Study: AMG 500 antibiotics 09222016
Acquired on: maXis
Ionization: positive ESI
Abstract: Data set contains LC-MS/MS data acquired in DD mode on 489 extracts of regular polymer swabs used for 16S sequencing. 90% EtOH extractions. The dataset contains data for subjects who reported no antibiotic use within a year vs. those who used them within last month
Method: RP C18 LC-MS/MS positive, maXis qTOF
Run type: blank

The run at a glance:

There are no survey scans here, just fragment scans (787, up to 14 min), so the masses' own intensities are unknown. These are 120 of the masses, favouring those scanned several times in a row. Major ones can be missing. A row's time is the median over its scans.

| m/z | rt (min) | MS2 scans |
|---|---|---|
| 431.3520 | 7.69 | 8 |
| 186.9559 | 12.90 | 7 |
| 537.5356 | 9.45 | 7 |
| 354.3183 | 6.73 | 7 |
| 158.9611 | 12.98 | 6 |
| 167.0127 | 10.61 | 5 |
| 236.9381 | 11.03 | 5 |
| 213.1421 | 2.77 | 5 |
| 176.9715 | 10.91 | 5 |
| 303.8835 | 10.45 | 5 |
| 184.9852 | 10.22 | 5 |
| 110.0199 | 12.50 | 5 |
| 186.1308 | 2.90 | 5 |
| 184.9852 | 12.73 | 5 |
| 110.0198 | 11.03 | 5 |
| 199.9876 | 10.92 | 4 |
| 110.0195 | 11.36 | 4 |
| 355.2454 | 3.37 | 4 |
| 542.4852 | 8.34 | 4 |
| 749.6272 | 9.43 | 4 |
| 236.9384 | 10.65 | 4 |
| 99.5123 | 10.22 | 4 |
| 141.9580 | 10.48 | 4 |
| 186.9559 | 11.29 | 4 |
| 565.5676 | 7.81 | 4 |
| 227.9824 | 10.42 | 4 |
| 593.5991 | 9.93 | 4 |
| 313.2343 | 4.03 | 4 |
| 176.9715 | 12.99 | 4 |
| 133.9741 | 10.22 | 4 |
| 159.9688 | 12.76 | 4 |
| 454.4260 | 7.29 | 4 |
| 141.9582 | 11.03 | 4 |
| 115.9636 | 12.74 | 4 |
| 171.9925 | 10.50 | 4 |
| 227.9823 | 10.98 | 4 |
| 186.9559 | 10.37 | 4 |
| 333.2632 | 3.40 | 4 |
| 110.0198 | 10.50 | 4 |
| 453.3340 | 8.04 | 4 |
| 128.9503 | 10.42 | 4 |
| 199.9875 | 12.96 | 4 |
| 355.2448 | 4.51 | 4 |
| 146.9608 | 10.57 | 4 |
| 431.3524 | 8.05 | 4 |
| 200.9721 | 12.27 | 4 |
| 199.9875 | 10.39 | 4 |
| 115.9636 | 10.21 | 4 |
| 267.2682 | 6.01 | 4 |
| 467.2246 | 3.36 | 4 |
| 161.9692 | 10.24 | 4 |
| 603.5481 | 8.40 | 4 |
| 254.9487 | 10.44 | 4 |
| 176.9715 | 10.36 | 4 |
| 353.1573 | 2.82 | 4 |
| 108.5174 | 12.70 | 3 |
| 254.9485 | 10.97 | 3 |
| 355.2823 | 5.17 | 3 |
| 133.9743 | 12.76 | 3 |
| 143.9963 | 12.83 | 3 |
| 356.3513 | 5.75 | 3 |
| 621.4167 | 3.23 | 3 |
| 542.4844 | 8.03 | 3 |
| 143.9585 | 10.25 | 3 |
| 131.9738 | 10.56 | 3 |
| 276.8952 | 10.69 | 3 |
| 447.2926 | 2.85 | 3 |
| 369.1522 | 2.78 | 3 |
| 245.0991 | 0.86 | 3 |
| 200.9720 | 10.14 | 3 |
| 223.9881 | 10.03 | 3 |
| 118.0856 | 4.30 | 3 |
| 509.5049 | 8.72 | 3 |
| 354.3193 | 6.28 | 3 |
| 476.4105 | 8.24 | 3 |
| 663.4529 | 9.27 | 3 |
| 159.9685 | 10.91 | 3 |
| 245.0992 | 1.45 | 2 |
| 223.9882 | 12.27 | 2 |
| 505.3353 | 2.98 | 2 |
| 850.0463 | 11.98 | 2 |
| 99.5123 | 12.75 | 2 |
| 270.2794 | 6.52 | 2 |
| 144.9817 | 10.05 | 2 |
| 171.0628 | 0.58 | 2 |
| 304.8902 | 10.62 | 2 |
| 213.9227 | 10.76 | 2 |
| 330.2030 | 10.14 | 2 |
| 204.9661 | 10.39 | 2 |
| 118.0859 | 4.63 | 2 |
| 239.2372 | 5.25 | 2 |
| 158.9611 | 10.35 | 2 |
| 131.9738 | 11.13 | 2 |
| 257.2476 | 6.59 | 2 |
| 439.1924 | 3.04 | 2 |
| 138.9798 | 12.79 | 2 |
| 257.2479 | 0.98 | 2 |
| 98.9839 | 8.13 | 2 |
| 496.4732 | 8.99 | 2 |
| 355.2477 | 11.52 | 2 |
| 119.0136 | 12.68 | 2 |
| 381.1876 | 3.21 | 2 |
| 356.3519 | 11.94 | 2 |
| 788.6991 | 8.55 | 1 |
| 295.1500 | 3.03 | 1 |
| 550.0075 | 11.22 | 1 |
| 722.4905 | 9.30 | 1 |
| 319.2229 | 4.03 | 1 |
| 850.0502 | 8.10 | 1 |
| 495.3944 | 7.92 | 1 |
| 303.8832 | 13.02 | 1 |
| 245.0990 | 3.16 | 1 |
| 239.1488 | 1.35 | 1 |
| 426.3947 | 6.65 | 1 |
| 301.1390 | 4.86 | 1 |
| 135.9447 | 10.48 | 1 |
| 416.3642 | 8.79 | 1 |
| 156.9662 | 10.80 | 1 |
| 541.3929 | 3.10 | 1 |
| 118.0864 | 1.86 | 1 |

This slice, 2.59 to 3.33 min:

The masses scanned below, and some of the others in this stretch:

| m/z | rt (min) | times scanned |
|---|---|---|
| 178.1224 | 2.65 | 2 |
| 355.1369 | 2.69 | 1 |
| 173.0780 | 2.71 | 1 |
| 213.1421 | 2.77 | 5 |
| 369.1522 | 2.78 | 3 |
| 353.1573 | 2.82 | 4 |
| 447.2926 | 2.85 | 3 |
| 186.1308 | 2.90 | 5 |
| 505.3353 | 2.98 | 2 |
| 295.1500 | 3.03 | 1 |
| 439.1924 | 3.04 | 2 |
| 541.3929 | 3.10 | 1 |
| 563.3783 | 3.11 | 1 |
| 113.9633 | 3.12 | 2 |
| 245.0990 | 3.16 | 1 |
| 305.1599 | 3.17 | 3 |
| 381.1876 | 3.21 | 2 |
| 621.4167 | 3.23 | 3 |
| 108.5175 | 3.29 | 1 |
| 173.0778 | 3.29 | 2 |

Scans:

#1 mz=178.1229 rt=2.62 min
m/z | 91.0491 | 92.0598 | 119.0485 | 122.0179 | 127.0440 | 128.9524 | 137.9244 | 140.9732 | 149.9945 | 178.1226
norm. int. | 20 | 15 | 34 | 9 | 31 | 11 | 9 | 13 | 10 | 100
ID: Best ion formula, uncertain: C11H16NO+.

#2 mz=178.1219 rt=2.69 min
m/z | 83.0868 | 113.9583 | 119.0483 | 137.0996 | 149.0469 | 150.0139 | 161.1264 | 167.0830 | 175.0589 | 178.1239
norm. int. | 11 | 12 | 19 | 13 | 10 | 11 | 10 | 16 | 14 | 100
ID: Best ion formula, uncertain: C11H16NO+. A better scan would help confirm this.

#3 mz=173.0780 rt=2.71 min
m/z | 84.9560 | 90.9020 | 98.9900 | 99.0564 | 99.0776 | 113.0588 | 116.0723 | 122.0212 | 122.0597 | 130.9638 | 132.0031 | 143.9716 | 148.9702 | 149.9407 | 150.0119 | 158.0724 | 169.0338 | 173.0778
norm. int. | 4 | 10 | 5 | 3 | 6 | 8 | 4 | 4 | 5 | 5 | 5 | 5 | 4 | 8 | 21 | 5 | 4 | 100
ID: Best ion formula, uncertain: C6H14NaO4+. Another ion of the same compound would help confirm this.

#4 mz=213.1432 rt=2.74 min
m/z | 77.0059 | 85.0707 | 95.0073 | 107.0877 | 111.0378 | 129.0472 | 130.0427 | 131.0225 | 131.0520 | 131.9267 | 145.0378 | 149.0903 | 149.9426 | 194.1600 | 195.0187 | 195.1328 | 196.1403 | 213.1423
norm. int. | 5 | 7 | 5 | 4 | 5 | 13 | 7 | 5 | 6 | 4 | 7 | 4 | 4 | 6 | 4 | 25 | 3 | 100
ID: Precursor loses H2O to 195.1328.

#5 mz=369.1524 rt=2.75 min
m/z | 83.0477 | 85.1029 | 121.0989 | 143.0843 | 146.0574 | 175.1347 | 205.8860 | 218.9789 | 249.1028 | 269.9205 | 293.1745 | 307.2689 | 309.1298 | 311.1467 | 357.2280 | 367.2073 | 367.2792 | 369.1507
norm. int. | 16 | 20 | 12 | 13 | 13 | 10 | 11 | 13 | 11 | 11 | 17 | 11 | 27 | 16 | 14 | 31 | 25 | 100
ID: Best ion formula, uncertain: C16H26NaO8+. A better scan would help confirm this.

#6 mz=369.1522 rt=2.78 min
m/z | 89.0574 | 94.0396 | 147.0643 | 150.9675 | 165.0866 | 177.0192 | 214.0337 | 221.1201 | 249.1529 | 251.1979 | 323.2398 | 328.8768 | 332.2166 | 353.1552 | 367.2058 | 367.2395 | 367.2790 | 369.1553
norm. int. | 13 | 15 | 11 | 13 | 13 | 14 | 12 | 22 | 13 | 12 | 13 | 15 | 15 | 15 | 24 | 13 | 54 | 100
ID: No confident match or formula.

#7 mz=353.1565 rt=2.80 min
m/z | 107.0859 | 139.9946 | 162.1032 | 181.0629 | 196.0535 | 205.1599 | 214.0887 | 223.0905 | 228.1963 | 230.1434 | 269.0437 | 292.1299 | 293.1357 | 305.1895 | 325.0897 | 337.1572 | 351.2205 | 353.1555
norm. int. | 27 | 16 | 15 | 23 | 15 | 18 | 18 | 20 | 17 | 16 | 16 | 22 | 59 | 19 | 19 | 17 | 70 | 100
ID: Best ion formula, uncertain: C16H26NaO7+. A better scan would help confirm this.

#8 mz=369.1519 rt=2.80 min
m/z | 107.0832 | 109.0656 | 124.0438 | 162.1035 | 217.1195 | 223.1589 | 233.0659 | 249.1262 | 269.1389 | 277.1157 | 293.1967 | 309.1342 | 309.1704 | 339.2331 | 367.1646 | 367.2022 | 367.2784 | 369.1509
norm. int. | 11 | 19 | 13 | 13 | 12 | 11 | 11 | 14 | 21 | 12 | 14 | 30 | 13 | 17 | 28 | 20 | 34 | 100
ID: Best ion formula, uncertain: C16H26NaO8+.

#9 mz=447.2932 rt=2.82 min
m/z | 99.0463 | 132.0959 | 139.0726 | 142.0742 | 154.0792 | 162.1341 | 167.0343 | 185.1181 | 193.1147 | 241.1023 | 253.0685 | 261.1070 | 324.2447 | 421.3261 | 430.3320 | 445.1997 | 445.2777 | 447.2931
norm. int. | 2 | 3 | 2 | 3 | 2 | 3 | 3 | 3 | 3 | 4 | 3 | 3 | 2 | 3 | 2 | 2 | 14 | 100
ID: Best ion formula, uncertain: C21H44NaO8+. Another ion of the same compound would help confirm this.

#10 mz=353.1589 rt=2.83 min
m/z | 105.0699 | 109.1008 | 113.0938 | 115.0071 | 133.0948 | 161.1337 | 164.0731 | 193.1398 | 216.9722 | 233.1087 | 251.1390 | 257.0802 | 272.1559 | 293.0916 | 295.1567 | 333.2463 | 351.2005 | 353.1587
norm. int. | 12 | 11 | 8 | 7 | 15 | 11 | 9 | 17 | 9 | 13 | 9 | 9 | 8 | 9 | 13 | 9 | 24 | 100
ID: Best ion formula, uncertain: C16H26NaO7+. A better scan would help confirm this.

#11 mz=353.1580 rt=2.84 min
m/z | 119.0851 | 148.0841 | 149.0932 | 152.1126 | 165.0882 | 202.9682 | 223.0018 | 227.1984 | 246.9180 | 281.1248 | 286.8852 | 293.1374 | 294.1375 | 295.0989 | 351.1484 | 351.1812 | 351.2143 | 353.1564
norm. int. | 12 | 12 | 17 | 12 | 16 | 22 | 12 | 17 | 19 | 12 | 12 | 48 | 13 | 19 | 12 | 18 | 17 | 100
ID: Best ion formula, uncertain: C16H26NaO7+. A better scan would help confirm this. Much of the strong signal is not assigned to this ion.

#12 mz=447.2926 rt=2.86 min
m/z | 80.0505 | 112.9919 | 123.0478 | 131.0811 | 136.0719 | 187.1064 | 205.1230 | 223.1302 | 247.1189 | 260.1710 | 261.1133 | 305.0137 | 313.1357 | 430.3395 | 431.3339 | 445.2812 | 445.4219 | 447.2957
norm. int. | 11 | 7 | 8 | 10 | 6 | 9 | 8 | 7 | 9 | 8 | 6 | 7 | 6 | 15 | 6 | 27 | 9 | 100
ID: Best ion formula, uncertain: C21H44NaO8+. Another ion of the same compound would help confirm this.

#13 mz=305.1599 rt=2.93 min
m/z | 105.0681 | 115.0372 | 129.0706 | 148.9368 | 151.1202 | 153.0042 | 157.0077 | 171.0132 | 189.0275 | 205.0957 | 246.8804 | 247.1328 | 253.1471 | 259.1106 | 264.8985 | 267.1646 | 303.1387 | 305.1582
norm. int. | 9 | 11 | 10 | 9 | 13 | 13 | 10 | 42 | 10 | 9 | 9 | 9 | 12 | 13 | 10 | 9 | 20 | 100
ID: No annotation.

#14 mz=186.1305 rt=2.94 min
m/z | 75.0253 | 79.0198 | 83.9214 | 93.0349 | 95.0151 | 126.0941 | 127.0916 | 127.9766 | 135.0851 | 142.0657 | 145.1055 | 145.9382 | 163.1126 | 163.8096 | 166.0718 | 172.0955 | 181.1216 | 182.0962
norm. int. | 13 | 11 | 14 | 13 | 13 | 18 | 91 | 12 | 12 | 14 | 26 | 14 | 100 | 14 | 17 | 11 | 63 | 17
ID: Unassigned.

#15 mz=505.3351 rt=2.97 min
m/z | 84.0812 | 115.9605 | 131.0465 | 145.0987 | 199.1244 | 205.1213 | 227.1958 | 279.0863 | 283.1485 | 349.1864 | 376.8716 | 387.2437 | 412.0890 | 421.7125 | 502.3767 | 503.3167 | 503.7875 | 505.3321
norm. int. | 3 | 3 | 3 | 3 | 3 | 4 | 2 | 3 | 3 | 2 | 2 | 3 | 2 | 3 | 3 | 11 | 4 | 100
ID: No confident match or formula.

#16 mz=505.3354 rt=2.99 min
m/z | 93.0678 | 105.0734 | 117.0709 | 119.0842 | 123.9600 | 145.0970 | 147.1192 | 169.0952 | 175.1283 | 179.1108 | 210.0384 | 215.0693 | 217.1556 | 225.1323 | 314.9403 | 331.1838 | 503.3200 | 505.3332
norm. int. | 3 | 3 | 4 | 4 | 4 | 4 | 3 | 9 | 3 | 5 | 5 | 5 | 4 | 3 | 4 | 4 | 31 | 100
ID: Best ion formula, uncertain: C24H50NaO9+. Another ion of the same compound would help confirm this.

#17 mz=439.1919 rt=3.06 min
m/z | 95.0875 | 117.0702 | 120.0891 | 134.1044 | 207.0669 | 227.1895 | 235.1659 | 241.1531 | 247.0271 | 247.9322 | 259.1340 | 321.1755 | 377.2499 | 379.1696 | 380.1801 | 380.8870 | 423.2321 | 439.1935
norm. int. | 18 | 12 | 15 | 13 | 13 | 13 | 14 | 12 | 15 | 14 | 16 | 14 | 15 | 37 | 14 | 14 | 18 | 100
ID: Best ion formula, uncertain: C20H32NaO9+. A better scan would help confirm this.

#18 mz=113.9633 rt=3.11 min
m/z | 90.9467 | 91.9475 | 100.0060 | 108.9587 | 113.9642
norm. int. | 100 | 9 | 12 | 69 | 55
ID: Likely inorganic or metal-containing ion. A better scan would help confirm this. Confidence 0.77.

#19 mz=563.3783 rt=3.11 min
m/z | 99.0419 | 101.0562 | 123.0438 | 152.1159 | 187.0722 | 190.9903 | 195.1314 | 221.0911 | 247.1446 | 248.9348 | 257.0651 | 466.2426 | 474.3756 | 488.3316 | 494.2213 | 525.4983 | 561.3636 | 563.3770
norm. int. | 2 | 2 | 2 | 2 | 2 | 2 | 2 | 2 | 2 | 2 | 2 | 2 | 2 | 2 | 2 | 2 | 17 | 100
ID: Best ion formula, uncertain: C27H56NaO10+. Another ion of the same compound would help confirm this.

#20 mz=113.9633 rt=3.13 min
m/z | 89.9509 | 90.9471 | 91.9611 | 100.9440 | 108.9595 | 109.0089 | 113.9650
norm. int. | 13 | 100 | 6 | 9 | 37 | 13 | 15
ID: Likely inorganic or metal-containing ion. Confidence 0.80.

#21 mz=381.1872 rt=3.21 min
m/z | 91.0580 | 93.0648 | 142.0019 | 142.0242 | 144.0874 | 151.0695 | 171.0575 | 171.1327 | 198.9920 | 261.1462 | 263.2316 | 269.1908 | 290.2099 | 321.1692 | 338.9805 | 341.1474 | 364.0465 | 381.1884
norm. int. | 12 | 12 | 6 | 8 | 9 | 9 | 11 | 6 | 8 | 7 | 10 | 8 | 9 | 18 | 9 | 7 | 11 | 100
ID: Ion formula C18H30NaO7+; adduct and structure open. A better scan would help confirm this.

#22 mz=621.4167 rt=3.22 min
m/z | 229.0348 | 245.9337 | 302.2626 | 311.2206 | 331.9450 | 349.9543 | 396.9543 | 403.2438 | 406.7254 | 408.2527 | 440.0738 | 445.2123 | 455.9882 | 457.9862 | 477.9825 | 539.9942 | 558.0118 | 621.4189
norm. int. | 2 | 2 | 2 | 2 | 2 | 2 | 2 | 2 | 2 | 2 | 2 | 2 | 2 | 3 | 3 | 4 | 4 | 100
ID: Best ion formula, uncertain: C30H62NaO11+. Another ion of the same compound would help confirm this.

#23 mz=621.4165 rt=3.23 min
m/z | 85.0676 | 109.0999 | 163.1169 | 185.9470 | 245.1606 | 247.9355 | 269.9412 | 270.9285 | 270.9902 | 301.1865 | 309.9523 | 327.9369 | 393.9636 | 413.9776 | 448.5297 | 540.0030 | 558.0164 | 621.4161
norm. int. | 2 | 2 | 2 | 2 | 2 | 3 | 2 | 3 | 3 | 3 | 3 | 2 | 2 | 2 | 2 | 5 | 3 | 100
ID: Best ion formula, uncertain: C30H62NaO11+. Another ion of the same compound would help confirm this.

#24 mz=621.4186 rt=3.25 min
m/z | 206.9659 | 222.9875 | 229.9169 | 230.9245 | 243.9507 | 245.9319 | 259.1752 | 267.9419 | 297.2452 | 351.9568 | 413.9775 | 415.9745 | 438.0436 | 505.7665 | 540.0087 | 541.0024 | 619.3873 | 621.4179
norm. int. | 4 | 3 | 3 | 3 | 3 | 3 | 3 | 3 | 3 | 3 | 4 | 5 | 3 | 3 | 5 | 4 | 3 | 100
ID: Ion formula C30H62NaO11+; adduct and structure open. Another ion of the same compound would help confirm this.

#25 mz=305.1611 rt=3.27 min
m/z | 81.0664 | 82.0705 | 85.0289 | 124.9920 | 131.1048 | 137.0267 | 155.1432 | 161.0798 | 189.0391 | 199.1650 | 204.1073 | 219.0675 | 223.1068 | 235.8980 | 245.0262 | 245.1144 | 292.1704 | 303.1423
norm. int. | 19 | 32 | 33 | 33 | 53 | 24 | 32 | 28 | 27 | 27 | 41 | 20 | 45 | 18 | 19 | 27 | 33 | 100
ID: Unassigned.

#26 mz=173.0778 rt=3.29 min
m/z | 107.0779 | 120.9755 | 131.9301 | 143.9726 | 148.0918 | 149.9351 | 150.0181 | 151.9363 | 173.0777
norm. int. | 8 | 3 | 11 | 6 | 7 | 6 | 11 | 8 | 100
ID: Best ion formula, uncertain: C6H14NaO4+. Another ion of the same compound would help confirm this.

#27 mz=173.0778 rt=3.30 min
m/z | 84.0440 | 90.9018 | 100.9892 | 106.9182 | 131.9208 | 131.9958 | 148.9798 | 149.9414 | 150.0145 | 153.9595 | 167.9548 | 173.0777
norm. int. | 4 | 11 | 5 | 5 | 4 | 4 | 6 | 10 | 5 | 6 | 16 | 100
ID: Best ion formula, uncertain: C6H14NaO4+. Another ion of the same compound would help confirm this.

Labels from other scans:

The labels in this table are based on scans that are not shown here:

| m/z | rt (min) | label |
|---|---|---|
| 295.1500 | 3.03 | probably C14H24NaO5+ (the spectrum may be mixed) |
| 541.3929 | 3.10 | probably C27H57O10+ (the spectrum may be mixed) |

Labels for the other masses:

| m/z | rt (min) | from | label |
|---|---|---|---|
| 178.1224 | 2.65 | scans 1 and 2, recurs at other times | tentatively C11H16NO+ (perhaps background, or a peak's tail) |
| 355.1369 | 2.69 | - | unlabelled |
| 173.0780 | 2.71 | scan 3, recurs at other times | tentatively C6H14NaO4+ (perhaps background, or a peak's tail) |
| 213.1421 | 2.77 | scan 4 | unlabelled |
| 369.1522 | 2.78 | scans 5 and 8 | tentatively C16H26NaO8+ |
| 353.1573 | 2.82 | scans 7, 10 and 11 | tentatively C16H26NaO7+ |
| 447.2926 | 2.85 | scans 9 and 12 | tentatively C21H44NaO8+ |
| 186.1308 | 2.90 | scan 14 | unlabelled |
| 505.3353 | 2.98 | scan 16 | tentatively C24H50NaO9+ |
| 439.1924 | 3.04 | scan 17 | tentatively C20H32NaO9+ |
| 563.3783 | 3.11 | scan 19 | tentatively C27H56NaO10+ |
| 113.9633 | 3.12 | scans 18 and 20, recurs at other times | probably an inorganic or metal-containing ion (perhaps background, or a peak's tail) |
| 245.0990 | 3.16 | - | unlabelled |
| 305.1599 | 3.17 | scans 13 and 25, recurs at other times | unlabelled (perhaps background, or a peak's tail) |
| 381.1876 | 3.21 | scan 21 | probably C18H30NaO7+ |
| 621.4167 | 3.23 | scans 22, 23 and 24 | tentatively C30H62NaO11+ |
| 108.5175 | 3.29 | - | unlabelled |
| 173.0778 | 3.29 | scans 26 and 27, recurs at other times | tentatively C6H14NaO4+ (perhaps background, or a peak's tail) |